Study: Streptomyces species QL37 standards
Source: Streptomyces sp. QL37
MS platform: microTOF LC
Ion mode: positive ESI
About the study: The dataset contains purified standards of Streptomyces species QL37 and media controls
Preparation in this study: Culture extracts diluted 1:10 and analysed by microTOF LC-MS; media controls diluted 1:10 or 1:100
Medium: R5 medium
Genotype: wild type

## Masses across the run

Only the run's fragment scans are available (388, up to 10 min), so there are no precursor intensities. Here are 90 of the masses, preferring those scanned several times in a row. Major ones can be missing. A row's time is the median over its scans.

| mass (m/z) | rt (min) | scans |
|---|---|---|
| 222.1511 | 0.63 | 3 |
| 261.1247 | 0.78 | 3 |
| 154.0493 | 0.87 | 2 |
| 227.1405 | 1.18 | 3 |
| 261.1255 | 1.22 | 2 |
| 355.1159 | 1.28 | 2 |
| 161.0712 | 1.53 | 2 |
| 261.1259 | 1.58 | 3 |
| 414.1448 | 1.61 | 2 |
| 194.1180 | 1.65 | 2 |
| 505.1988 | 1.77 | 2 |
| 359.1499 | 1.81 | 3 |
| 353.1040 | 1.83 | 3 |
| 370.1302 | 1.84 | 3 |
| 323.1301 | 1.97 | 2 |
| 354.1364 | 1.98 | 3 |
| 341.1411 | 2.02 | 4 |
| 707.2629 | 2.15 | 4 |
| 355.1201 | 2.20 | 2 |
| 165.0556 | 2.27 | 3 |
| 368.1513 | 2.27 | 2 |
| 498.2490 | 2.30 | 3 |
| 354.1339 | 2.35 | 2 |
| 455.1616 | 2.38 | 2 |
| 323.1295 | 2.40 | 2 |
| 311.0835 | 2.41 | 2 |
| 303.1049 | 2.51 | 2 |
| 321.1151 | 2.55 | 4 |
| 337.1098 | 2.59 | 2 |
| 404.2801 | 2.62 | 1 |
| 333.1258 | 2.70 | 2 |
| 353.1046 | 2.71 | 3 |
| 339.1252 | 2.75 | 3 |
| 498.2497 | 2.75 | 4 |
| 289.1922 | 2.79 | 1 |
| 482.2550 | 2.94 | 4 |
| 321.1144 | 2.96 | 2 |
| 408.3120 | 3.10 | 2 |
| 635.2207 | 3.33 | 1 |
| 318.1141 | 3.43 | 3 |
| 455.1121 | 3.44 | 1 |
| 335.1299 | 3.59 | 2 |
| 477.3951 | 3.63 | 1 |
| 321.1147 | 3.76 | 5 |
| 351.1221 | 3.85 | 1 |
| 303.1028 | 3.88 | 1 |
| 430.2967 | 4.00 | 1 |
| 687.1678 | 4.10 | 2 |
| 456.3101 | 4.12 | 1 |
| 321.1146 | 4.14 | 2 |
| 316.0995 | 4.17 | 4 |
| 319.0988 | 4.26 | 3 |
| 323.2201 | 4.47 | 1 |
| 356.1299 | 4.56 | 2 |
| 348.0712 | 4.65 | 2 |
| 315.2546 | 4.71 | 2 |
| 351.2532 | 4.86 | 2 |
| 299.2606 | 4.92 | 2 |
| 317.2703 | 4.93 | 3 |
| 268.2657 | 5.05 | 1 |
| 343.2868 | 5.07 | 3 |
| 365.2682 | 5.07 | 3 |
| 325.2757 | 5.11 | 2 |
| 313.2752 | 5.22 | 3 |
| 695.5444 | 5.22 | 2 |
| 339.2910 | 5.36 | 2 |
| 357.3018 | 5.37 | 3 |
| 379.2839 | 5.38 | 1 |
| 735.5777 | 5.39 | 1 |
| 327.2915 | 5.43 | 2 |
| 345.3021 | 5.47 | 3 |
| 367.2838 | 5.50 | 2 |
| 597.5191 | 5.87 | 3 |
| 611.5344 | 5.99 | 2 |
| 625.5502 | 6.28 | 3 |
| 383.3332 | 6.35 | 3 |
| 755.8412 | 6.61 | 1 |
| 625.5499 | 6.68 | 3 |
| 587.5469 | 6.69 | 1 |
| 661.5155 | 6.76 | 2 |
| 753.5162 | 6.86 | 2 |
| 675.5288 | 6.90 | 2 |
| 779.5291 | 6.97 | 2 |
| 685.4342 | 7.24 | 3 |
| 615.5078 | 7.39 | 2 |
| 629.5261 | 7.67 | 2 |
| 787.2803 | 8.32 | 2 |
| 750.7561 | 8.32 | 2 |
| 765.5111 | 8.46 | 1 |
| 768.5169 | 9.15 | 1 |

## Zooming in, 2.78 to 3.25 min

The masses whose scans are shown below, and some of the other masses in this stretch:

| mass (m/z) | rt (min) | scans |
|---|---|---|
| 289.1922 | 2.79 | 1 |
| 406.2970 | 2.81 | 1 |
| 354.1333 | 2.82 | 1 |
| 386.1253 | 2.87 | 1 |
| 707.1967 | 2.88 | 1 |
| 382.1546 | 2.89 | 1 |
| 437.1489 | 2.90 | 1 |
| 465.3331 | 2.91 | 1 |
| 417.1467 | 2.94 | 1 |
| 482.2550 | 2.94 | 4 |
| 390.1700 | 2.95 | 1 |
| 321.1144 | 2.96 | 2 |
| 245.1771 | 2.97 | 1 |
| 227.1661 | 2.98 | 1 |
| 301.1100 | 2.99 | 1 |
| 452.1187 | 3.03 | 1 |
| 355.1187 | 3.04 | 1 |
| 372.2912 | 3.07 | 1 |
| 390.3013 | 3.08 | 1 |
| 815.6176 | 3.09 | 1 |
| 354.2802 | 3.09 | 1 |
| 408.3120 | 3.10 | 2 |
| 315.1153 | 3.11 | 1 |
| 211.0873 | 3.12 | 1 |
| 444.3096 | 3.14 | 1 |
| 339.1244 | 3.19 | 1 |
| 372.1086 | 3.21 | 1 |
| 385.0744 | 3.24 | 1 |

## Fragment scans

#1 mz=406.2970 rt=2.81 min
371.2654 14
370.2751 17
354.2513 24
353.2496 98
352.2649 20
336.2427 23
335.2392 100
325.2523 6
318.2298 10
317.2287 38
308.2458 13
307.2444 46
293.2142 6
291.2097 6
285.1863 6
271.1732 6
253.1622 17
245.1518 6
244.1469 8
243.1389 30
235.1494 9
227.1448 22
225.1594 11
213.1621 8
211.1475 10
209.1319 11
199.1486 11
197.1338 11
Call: Precursor loses 2 H2O to 370.2751, 3 H2O to 352.2649. Assigned ions: 353.2496 C24H33O2+, 335.2392 C24H31O+, 317.2287 C24H29+, 307.2444 C23H31+. Tentatively CC(CCC(N)=O)C1CCC2C3C(O)CC4CC(O)CCC4(C)C3CC(=O)C12C (C24H39NO4, [M+H]+). Confidence 0.52. Class: Steroids and steroid derivatives.
Possible structures for C24H39NO4 [M+H]+ (probability): CC(CCC(N)=O)C1CCC2C3C(O)CC4CC(O)CCC4(C)C3CC(=O)C12C 0.52; something else 0.48

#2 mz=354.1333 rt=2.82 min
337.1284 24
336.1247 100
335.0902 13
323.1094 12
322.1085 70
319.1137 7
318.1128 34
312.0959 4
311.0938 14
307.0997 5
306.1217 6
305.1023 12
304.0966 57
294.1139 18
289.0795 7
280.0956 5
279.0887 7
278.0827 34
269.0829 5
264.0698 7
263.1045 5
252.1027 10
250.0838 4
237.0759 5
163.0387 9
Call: The ion is best explained as C20H20NO5+.

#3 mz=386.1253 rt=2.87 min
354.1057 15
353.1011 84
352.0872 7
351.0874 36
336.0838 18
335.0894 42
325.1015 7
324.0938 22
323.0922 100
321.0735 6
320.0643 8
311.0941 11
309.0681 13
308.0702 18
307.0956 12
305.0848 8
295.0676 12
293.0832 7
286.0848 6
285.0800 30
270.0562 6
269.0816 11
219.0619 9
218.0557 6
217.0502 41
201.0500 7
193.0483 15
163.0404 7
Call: Precursor loses H2O + NH3 to 351.0874, C2H5NO2 to 311.0941. Best ion formula, uncertain: C20H20NO7+. Confidence 0.69.

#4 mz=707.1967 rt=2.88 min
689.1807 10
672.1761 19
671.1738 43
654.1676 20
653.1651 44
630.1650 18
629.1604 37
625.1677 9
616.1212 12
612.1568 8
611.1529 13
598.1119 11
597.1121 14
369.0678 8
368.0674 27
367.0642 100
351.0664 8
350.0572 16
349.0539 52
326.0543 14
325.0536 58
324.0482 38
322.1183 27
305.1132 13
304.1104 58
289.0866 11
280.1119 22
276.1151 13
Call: Precursor loses 2 H2O to 671.1738, 3 H2O to 653.1651. Assigned product ions: 671.1738 C40H31O8S+, 653.1651 C40H29O7S+, 629.1604 C38H29O7S+, 611.1529 C38H27O6S+. Tentatively Thioangucycline C, COc1cccc2c1C(=O)c1c(Sc3cc4c(c5c3C(O)c3c(OC)cccc3C5O)C(=O)CC(C)(O)C4)cc3c(c1C2=O)C(=O)CC(C)(O)C3 (C40H34O10S, [M+H]+). Confidence 0.57.
Possible structures for C40H34O10S [M+H]+ (probability): Thioangucycline C, COc1cccc2c1C(=O)c1c(Sc3cc4c(c5c3C(O)c3c(OC)cccc3C5O)C(=O)CC(C)(O)C4)cc3c(c1C2=O)C(=O)CC(C)(O)C3 0.57; something else 0.43

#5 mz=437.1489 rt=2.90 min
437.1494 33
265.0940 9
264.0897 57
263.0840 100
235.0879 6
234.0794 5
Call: Ranked ion formulas (unconfirmed): C22H21N4O6+, score 0.13. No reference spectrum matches.

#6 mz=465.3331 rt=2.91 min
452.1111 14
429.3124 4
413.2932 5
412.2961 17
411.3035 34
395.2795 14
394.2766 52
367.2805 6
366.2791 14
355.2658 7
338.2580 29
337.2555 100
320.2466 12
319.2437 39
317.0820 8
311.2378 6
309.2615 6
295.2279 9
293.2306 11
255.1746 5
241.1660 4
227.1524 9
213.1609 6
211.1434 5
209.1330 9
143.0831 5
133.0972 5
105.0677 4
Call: Assigned ions: 394.2766 C26H36NO2+, 337.2555 C24H33O+, 319.2437 C24H31+. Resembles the [M+H]+ spectrum of a known compound (CC(CCC(=O)NCC(=O)NCC(=O)O)C1CCC2C3C(O)CC4CC(O)CCC4(C)C3CC(O)C12C, m/z 523.3378); the precursor differs by -C2H2O2. Likely C26H44N2O5, observed as [M+H]+. The formula is firmer than the structure.

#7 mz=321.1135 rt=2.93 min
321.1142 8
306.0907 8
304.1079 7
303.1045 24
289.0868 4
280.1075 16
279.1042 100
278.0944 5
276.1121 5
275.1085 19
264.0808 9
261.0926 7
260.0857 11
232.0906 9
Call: Fragments: 303.1045 C20H15O3+, 279.1042 C18H15O3+, 275.1085 C19H15O2+, 261.0926 C18H13O2+. Best ion formula, uncertain: C20H17O4+. Confidence 0.77.

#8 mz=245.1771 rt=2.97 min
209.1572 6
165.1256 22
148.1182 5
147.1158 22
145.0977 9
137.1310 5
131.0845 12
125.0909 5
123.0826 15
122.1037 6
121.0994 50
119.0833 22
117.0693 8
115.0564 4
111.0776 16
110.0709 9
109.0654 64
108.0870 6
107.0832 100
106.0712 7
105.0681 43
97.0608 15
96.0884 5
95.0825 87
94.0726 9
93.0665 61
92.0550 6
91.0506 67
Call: Composition C13H25O4+; not identified further. This ion alone may not settle the call. Much of the strong signal is not assigned to this ion.

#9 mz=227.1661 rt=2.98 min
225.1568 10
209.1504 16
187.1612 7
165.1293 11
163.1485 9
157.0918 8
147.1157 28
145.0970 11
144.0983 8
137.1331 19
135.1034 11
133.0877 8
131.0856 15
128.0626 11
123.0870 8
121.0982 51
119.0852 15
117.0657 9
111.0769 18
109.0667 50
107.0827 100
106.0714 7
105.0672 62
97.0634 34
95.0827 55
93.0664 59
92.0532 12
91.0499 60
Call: Assigned ions: 147.1157 C11H15+, 97.0634 C6H9O+. C13H23O3+; most likely C13H22O3 as [M+H]+. No structure assigned. Much of the strong signal is not assigned to this ion.

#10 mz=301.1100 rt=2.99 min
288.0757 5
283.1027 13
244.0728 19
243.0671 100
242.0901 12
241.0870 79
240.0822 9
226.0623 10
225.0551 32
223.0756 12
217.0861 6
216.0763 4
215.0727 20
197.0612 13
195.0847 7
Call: C17H17O5+; most likely C17H16O5 as [M+H]+. No structure assigned. Confidence 0.94.
Possible structures for C17H16O5 [M+H]+ (probability): 4-epi-julichrome Q10, CC(=O)C1c2cc3cccc(O)c3c(O)c2C(=O)CC1(C)O 0.21; CC(=O)CC1(O)CC(=O)c2c(cc3cccc(O)c3c2O)C1 (in silico) 0.07; something else 0.72

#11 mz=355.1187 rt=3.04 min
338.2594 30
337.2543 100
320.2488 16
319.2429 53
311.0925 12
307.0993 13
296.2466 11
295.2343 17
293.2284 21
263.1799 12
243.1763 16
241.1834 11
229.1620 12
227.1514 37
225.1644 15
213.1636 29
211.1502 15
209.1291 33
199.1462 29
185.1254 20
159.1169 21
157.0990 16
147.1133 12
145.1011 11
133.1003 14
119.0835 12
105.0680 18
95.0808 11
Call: Composition C20H19O6+; not identified further. A better scan would help confirm this. Much of the strong signal is not assigned to this ion.

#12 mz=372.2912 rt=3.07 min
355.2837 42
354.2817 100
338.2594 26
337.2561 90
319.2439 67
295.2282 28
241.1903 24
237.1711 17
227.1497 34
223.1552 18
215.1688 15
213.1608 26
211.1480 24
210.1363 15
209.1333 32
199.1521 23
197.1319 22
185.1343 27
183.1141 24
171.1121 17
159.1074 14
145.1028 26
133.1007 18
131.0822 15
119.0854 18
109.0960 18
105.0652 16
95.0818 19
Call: Assigned product ions: 354.2817 C24H36NO+, 337.2561 C24H33O+, 319.2439 C24H31+, 211.1480 C16H19+, 185.1343 C14H17+, 145.1028 C11H13+. Best ion formula, uncertain: C24H38NO2+. Confidence 0.80.

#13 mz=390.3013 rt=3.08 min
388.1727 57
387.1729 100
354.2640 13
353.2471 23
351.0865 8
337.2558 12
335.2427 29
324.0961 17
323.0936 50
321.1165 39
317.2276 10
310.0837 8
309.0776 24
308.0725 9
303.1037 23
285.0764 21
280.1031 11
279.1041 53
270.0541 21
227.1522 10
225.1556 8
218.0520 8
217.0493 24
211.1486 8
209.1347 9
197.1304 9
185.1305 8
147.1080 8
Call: Best ion formula, uncertain: C24H40NO3+. A better scan would help confirm this. Much of the strong signal is not assigned to this ion.

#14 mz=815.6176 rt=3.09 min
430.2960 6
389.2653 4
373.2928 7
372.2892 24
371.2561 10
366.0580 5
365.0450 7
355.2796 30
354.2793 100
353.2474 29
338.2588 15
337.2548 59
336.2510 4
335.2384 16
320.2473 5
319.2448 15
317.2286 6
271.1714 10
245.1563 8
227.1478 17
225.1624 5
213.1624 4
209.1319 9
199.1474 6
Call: Assigned product ions: 372.2892 C24H38NO2+, 354.2793 C24H36NO+. Best ion formula, uncertain: C48H83N2O8+. Confidence 0.58.
Possible structures for C48H79NO8 [M+NH4]+ (probability): CC(CCC(=O)NC1CCC2(C)C(C1)CC(O)C1C2CC(O)C2(C)C(C(C)CCC(=O)O)CCC12)C1CCC2C3C(O)CC4CC(O)CCC4(C)C3CC(O)C12C 0.43; CC1CC(O)CC2CC(O)C3C(CC(O)C4(C)C(C(C)CCC(=O)NC5CC(C)C6C(C5)CC(O)C5C6CC(O)C6(C)C(C(C)CCC(=O)O)CCC56)CCC34)C12 0.04; something else 0.53

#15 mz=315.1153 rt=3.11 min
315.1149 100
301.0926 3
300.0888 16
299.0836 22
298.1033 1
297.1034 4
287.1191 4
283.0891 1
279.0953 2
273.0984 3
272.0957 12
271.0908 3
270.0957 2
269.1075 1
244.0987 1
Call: Precursor loses H2O to 297.1034, CO to 287.1191. Peaks explained: 299.0836 C19H11N2O2+, 297.1034 C20H13N2O+. C20H15N2O2+; most likely C20H14N2O2 as [M+H]+. No structure assigned. Confidence 0.71.

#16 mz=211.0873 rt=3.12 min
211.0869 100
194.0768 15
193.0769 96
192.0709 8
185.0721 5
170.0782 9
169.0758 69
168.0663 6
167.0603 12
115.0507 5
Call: Losses: H2O (water) to 193.0769, C2H2 (acetylene) to 185.0721. Level 2: 1-acetyl beta carboline | C13H10N2O | [M+H]+ | CC(=O)c1nccc2c1[nH]c1ccccc12

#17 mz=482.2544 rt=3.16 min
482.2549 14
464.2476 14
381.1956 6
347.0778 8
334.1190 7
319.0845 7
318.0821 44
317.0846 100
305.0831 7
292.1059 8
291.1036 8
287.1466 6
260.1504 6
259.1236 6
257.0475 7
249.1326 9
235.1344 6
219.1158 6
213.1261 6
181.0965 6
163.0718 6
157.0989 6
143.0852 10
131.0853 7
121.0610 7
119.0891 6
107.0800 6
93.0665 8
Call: Best ion formula, uncertain: C28H36NO6+. A better scan would help confirm this. Much of the strong signal is not assigned to this ion.

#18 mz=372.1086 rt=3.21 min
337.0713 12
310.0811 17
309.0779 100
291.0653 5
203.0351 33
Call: Precursor loses H2O + NH3 to 337.0713. Assigned product ions: 309.0779 C18H13O5+, 203.0351 C11H7O4+. Best ion formula, uncertain: C19H18NO7+. Confidence 0.65.

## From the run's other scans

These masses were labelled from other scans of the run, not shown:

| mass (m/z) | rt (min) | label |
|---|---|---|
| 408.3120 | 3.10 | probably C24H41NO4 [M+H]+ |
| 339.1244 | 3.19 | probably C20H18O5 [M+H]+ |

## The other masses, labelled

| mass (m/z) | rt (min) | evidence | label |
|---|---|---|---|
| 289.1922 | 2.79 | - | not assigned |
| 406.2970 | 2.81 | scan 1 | tentatively CC(CCC(N)=O)C1CCC2C3C(O)CC4CC(O)CCC4(C)C3CC(=O)C12C, C24H39NO4 [M+H]+ |
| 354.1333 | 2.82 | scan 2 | C20H20NO5+ |
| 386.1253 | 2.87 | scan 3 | tentatively C20H20NO7+ |
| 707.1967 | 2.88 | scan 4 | tentatively Thioangucycline C, C40H34O10S [M+H]+ |
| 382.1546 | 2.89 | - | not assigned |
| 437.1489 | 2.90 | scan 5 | not assigned |
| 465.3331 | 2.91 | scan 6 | probably C26H44N2O5 [M+H]+ |
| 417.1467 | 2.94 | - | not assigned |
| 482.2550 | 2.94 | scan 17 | tentatively C28H36NO6+ (the spectrum may be mixed) |
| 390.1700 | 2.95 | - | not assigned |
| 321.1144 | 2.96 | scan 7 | tentatively C20H17O4+ |
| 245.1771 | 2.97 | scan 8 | probably C13H25O4+ (the spectrum may be mixed) |
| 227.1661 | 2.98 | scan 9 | probably C13H22O3 [M+H]+ (the spectrum may be mixed) |
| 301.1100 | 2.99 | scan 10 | probably C17H16O5 [M+H]+ |
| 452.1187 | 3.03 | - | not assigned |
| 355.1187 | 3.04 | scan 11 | probably C20H19O6+ (the spectrum may be mixed) |
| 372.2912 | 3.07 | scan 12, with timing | probably [M+H-2H2O]+ of the molecule that gives 408.3120 (C24H41NO4) |
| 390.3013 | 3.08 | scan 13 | tentatively C24H40NO3+ (the spectrum may be mixed) |
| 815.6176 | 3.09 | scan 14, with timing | probably [2M+H]+ of the molecule that gives 408.3120 (C24H41NO4) |
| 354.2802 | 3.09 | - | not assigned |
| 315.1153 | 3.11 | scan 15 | probably C20H14N2O2 [M+H]+ |
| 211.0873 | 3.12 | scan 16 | putatively 1-acetyl beta carboline, C13H10N2O [M+H]+ |
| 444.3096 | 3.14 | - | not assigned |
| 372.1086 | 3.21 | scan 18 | tentatively C19H18NO7+ |
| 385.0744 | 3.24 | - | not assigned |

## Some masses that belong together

- At 3.10 min, 3 masses probably come from one molecule, C24H41NO4: 408.3120 [M+H]+, 372.2912 [M+H-2H2O]+ and 815.6176 [2M+H]+.